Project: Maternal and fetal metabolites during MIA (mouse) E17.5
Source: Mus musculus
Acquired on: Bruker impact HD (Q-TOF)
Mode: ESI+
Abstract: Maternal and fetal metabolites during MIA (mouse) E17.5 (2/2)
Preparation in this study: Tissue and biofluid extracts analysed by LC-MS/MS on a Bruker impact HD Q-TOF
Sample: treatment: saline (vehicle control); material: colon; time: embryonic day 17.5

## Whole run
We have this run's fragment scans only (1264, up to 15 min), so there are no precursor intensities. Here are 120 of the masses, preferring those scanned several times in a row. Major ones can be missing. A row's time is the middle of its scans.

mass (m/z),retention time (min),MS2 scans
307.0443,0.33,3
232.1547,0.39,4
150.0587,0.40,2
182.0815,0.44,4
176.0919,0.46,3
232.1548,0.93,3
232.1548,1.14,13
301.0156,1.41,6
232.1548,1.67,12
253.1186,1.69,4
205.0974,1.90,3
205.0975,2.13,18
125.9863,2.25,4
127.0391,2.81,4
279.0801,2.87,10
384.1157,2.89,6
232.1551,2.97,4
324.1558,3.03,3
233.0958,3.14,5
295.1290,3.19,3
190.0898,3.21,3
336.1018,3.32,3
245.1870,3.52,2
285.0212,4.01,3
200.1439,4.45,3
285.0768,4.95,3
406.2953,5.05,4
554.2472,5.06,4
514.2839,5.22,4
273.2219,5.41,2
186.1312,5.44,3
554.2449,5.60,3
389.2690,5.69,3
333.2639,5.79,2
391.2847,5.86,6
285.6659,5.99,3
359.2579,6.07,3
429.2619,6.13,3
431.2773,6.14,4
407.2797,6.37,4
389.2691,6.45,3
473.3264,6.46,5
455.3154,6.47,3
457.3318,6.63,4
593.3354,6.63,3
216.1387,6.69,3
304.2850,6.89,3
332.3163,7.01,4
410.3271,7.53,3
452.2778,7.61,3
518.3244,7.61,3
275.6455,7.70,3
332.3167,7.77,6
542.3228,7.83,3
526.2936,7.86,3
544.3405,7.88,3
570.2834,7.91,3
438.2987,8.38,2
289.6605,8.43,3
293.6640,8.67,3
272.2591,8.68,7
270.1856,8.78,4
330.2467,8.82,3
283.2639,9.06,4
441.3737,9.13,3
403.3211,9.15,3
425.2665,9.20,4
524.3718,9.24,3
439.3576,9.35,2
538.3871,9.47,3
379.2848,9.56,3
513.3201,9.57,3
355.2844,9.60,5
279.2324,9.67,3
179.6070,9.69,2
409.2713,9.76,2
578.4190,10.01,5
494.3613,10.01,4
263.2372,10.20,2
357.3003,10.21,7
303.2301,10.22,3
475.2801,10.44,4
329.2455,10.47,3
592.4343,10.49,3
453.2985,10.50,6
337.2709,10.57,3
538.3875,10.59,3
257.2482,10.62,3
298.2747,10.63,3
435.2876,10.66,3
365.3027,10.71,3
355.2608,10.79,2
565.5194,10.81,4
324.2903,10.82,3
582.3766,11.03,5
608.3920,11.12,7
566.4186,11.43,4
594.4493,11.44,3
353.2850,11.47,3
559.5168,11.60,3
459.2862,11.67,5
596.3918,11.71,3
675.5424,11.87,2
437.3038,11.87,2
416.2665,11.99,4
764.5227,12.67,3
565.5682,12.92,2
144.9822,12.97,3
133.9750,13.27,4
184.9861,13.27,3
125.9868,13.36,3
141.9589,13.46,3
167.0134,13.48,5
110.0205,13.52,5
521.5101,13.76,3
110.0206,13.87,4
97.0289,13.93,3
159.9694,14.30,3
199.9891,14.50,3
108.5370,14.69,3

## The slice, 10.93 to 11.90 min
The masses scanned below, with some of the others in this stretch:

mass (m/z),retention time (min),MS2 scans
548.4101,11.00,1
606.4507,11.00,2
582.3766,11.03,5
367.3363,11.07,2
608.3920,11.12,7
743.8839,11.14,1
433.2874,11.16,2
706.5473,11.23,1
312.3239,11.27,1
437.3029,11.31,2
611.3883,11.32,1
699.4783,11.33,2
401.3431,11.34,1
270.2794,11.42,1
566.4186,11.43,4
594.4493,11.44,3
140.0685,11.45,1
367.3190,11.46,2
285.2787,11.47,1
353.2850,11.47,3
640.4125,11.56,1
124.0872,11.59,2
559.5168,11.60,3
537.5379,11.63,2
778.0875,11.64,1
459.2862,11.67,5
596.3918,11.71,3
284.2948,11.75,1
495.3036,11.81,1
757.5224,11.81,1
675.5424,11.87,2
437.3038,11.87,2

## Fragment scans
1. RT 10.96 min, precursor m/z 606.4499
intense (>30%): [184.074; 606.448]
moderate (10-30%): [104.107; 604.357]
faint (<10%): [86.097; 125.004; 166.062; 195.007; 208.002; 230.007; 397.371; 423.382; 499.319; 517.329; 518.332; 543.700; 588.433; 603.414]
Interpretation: lysophosphatidylcholine; LPC 24:1; C32H64NO7P; [M+H]+.
Peak formulas, by exact mass:
104.107: C5H14NO+
184.074: C5H15NO4P+
606.448: C32H65NO7P+ precursor

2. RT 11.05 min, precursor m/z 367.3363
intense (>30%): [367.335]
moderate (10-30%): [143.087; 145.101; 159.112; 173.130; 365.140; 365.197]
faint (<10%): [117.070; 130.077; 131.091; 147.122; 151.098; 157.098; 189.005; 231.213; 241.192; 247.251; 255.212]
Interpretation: The ion is C27H43+. A better scan would help confirm this.

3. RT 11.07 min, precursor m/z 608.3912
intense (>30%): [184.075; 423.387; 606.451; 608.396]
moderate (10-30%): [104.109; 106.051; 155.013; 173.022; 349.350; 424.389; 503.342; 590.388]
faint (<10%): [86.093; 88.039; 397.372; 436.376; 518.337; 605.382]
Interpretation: The ion is C30H59NO9P+. A better scan would help confirm this.

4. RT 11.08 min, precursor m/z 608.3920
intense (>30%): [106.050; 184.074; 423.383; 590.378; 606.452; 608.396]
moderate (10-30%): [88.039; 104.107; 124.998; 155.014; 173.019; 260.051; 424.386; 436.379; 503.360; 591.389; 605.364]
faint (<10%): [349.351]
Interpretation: Likely the lipid LPS 24:1 (C30H58NO9P, [M+H]+). A better scan would help confirm this.
Peak formulas, by exact mass:
88.039: C3H6NO2+
104.107: C5H14NO+
106.050: C3H8NO3+
184.074: C5H15NO4P+
423.383: C27H51O3+
436.379: C27H50NO3+
608.396: C30H59NO9P+ precursor

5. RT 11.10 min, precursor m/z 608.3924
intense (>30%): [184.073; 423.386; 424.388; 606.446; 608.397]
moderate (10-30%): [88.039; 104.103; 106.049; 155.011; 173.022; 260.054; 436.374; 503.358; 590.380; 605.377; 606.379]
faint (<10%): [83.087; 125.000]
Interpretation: Likely the lipid LPS 24:1 (C30H58NO9P, [M+H]+).
Peak formulas, by exact mass:
88.039: C3H6NO2+
125.000: C2H6O4P+
155.011: C3H8O5P+
173.022: C3H10O6P+
184.073: C5H15NO4P+
260.054: C6H15NO8P+
423.386: C27H51O3+
608.397: C30H59NO9P+ precursor

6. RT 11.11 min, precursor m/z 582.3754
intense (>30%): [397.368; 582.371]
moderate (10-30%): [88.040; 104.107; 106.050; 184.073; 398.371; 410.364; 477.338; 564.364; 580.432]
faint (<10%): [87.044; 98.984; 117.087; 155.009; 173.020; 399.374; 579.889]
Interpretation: Tentative formulas, best first: C30H52N3O8+ 0.67. If right, neutral C30H51N3O8, [M+H]+. Assuming C30H52N3O8+: assigned product ions: 564.364 C30H50N3O7+, 410.364 C25H48NO3+, 397.368 C25H49O3+, 173.020 C5H5N2O5+, 155.009 C5H3N2O4+, 106.050 C3H8NO3+, 104.107 C5H14NO+, 88.040 C3H6NO2+, 87.044 C4H7O2+. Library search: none.

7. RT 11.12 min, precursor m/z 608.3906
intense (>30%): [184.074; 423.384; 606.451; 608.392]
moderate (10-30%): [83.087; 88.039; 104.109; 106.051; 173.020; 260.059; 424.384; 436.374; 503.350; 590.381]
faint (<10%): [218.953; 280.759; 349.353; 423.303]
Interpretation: Likely the lipid LPS 24:1 (C30H58NO9P, [M+H]+). A better scan would help confirm this.
Peak formulas, by exact mass:
88.039: C3H6NO2+
106.051: C3H8NO3+
184.074: C5H15NO4P+
423.384: C27H51O3+
503.350: C27H52O6P+
608.392: C30H59NO9P+ precursor

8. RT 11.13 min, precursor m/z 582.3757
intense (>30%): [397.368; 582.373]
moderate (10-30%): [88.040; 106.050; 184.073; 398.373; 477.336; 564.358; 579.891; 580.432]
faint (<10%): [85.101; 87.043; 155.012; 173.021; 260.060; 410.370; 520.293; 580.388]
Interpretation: By mass alone: 106.050 C3H8NO3+, 88.040 C3H6NO2+. No confident formula. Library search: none.

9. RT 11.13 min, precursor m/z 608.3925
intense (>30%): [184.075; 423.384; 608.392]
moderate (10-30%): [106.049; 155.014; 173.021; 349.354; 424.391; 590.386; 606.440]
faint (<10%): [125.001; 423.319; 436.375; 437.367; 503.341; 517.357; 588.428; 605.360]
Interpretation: Likely the lipid LPS 24:1 (C30H58NO9P, [M+H]+).
Peak formulas, by exact mass:
106.049: C3H8NO3+
125.001: C2H6O4P+
173.021: C3H10O6P+
184.075: C5H15NO4P+
423.384: C27H51O3+
608.392: C30H59NO9P+ precursor

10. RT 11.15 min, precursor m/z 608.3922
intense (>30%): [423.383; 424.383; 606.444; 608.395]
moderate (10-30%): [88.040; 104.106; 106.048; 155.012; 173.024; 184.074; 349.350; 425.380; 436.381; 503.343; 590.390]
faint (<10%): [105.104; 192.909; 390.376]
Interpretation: Likely the lipid LPS 24:1 (C30H58NO9P, [M+H]+).
Peak formulas, by exact mass:
88.040: C3H6NO2+
184.074: C5H15NO4P+
423.383: C27H51O3+
436.381: C27H50NO3+
608.395: C30H59NO9P+ precursor

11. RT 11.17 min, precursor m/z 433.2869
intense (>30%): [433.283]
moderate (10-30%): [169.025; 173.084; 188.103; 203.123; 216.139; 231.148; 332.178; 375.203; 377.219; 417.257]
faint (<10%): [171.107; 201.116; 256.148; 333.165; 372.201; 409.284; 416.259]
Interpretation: By mass alone: 169.025 C6H5N2O4+. No confident formula. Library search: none.

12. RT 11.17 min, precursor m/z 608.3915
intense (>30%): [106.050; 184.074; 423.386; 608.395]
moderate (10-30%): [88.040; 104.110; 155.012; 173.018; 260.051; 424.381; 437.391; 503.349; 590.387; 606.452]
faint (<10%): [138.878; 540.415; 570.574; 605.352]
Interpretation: Ion formula probably C30H59NO9P+.

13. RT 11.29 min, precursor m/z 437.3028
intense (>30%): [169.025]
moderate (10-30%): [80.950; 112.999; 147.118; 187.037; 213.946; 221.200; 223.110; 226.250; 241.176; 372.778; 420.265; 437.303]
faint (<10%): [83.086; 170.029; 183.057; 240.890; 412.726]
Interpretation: By mass alone: 169.025 C6H5N2O4+, 83.086 C6H11+. No confident formula. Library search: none.

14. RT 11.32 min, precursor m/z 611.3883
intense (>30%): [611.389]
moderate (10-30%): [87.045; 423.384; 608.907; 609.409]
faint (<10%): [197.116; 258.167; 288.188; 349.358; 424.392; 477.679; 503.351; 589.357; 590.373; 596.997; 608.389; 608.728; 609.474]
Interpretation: By mass alone: 87.045 C4H7O2+. No confident formula. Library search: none.

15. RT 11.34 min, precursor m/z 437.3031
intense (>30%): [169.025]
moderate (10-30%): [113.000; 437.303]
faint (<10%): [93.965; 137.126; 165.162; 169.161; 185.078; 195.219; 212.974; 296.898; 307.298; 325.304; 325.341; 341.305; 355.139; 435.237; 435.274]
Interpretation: Ion formula probably C22H46O6P+.

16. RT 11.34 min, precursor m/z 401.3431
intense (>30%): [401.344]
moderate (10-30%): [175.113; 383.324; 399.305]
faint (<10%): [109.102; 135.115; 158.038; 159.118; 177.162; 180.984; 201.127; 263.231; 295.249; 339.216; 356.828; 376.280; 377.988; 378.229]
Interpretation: Ion formula probably C27H45O2+. A better scan would help confirm this.

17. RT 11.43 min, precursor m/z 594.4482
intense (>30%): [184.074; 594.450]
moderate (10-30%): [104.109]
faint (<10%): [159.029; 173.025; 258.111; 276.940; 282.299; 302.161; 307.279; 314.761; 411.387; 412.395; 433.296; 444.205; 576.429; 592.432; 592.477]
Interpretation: Tentatively the lipid PC O-23:0 (C31H64NO7P, [M+H]+).
Peak formulas, by exact mass:
184.074: C5H15NO4P+
258.111: C8H21NO6P+
412.395: C29H50N+
594.450: C31H65NO7P+ precursor

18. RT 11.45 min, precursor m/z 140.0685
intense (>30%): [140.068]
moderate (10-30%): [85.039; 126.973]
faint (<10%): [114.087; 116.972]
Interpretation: Ion formula probably C5H11NNaO2+. Another ion of the same compound would help confirm this.

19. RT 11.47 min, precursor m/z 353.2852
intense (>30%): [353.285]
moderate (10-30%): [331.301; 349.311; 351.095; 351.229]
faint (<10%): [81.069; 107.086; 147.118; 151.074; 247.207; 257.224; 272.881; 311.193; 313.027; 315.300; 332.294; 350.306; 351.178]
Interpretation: By mass alone: 107.086 C8H11+. No confident formula. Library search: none.

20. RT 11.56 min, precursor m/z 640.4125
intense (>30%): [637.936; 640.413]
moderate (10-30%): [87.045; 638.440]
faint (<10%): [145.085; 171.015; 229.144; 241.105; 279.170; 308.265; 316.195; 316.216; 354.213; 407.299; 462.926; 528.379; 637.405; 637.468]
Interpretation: By mass alone: 87.045 C4H7O2+. No confident formula. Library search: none.

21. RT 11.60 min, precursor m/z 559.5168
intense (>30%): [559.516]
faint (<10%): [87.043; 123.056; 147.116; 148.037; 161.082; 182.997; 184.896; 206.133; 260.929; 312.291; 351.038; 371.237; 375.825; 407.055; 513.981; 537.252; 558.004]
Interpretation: The ion is C34H68N2NaO2+. Another ion of the same compound would help confirm this.

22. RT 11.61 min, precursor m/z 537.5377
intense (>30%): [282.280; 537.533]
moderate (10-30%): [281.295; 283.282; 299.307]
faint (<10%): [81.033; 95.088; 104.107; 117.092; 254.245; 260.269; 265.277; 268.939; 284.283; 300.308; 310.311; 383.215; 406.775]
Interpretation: Tentative formulas, best first: C34H69N2O2+ 0.09. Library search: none.

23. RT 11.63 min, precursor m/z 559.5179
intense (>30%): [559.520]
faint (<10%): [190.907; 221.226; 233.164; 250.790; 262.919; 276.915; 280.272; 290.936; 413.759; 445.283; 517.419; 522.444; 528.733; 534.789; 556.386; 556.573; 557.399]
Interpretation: The ion is C34H68N2NaO2+. Another ion of the same compound would help confirm this.

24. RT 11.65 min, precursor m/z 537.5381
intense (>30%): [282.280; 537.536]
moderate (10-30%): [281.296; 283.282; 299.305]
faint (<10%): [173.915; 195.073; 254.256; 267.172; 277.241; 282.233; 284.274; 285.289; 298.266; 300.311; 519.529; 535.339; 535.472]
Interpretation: Ion formula probably C34H69N2O2+. A better scan would help confirm this.
Peak formulas, by exact mass:
281.296: C18H37N2+
282.280: C18H36NO+
537.536: C34H69N2O2+ precursor
Chance of each structure for C34H68N2O2 [M+H]+:
N-[2-(hexadecanoylamino)ethyl]hexadecanamide, CCCCCCCCCCCCCCCC(=O)NCCNC(=O)CCCCCCCCCCCCCCC 0.17
something else 0.83

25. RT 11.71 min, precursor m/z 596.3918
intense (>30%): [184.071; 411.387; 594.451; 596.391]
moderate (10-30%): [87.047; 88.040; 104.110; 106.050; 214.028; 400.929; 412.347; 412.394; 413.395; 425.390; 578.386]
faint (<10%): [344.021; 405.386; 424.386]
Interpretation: By mass alone: 106.050 C3H8NO3+, 88.040 C3H6NO2+. No confident formula. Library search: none.

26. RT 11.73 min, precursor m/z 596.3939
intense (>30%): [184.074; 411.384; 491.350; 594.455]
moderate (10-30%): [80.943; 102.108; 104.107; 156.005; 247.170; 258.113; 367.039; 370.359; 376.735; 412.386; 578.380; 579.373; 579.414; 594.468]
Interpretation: By mass alone: 104.107 C5H14NO+. Often a marker: 104.107 (choline); isomers are possible. No confident formula. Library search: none.

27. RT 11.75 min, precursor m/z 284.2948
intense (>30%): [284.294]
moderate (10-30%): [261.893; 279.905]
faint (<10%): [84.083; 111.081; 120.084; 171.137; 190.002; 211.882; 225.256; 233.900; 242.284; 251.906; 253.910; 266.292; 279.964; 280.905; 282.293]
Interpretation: Ion formula probably C18H38NO+.

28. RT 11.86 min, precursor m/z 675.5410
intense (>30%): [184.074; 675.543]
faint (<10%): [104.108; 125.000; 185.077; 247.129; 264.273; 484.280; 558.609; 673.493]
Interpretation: Ion C37H76N2O6P+, likely [M+H]+ of C37H75N2O6P; structure open.
Peak formulas, by exact mass:
184.074: C5H15NO4P+
675.543: C37H76N2O6P+ precursor

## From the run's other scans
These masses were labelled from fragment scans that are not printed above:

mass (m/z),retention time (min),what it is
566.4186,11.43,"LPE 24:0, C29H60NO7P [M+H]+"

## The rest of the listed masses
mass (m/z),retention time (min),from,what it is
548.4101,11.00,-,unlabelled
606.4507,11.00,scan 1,"LPC 24:1, C32H64NO7P [M+H]+"
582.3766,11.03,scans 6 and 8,unlabelled
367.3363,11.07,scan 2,probably C27H43+
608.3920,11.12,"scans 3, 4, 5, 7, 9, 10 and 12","likely LPS 24:1, C30H58NO9P [M+H]+"
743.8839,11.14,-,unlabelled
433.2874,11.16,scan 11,unlabelled
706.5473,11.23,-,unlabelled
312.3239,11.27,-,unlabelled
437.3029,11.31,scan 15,tentatively C22H46O6P+
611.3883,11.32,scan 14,unlabelled
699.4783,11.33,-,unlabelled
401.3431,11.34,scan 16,tentatively C27H45O2+
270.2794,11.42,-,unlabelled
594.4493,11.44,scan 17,"tentatively PC O-23:0, C31H64NO7P [M+H]+"
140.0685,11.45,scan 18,tentatively C5H11NNaO2+
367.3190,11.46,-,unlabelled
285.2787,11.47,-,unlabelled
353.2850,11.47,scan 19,unlabelled
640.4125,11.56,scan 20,unlabelled
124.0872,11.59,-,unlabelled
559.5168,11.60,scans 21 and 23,probably C34H68N2NaO2+
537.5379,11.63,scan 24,tentatively C34H69N2O2+
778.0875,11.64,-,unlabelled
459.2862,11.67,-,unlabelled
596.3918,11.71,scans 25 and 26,unlabelled
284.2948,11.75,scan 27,tentatively C18H38NO+
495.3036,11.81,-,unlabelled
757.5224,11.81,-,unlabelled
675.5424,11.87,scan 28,probably C37H75N2O6P [M+H]+
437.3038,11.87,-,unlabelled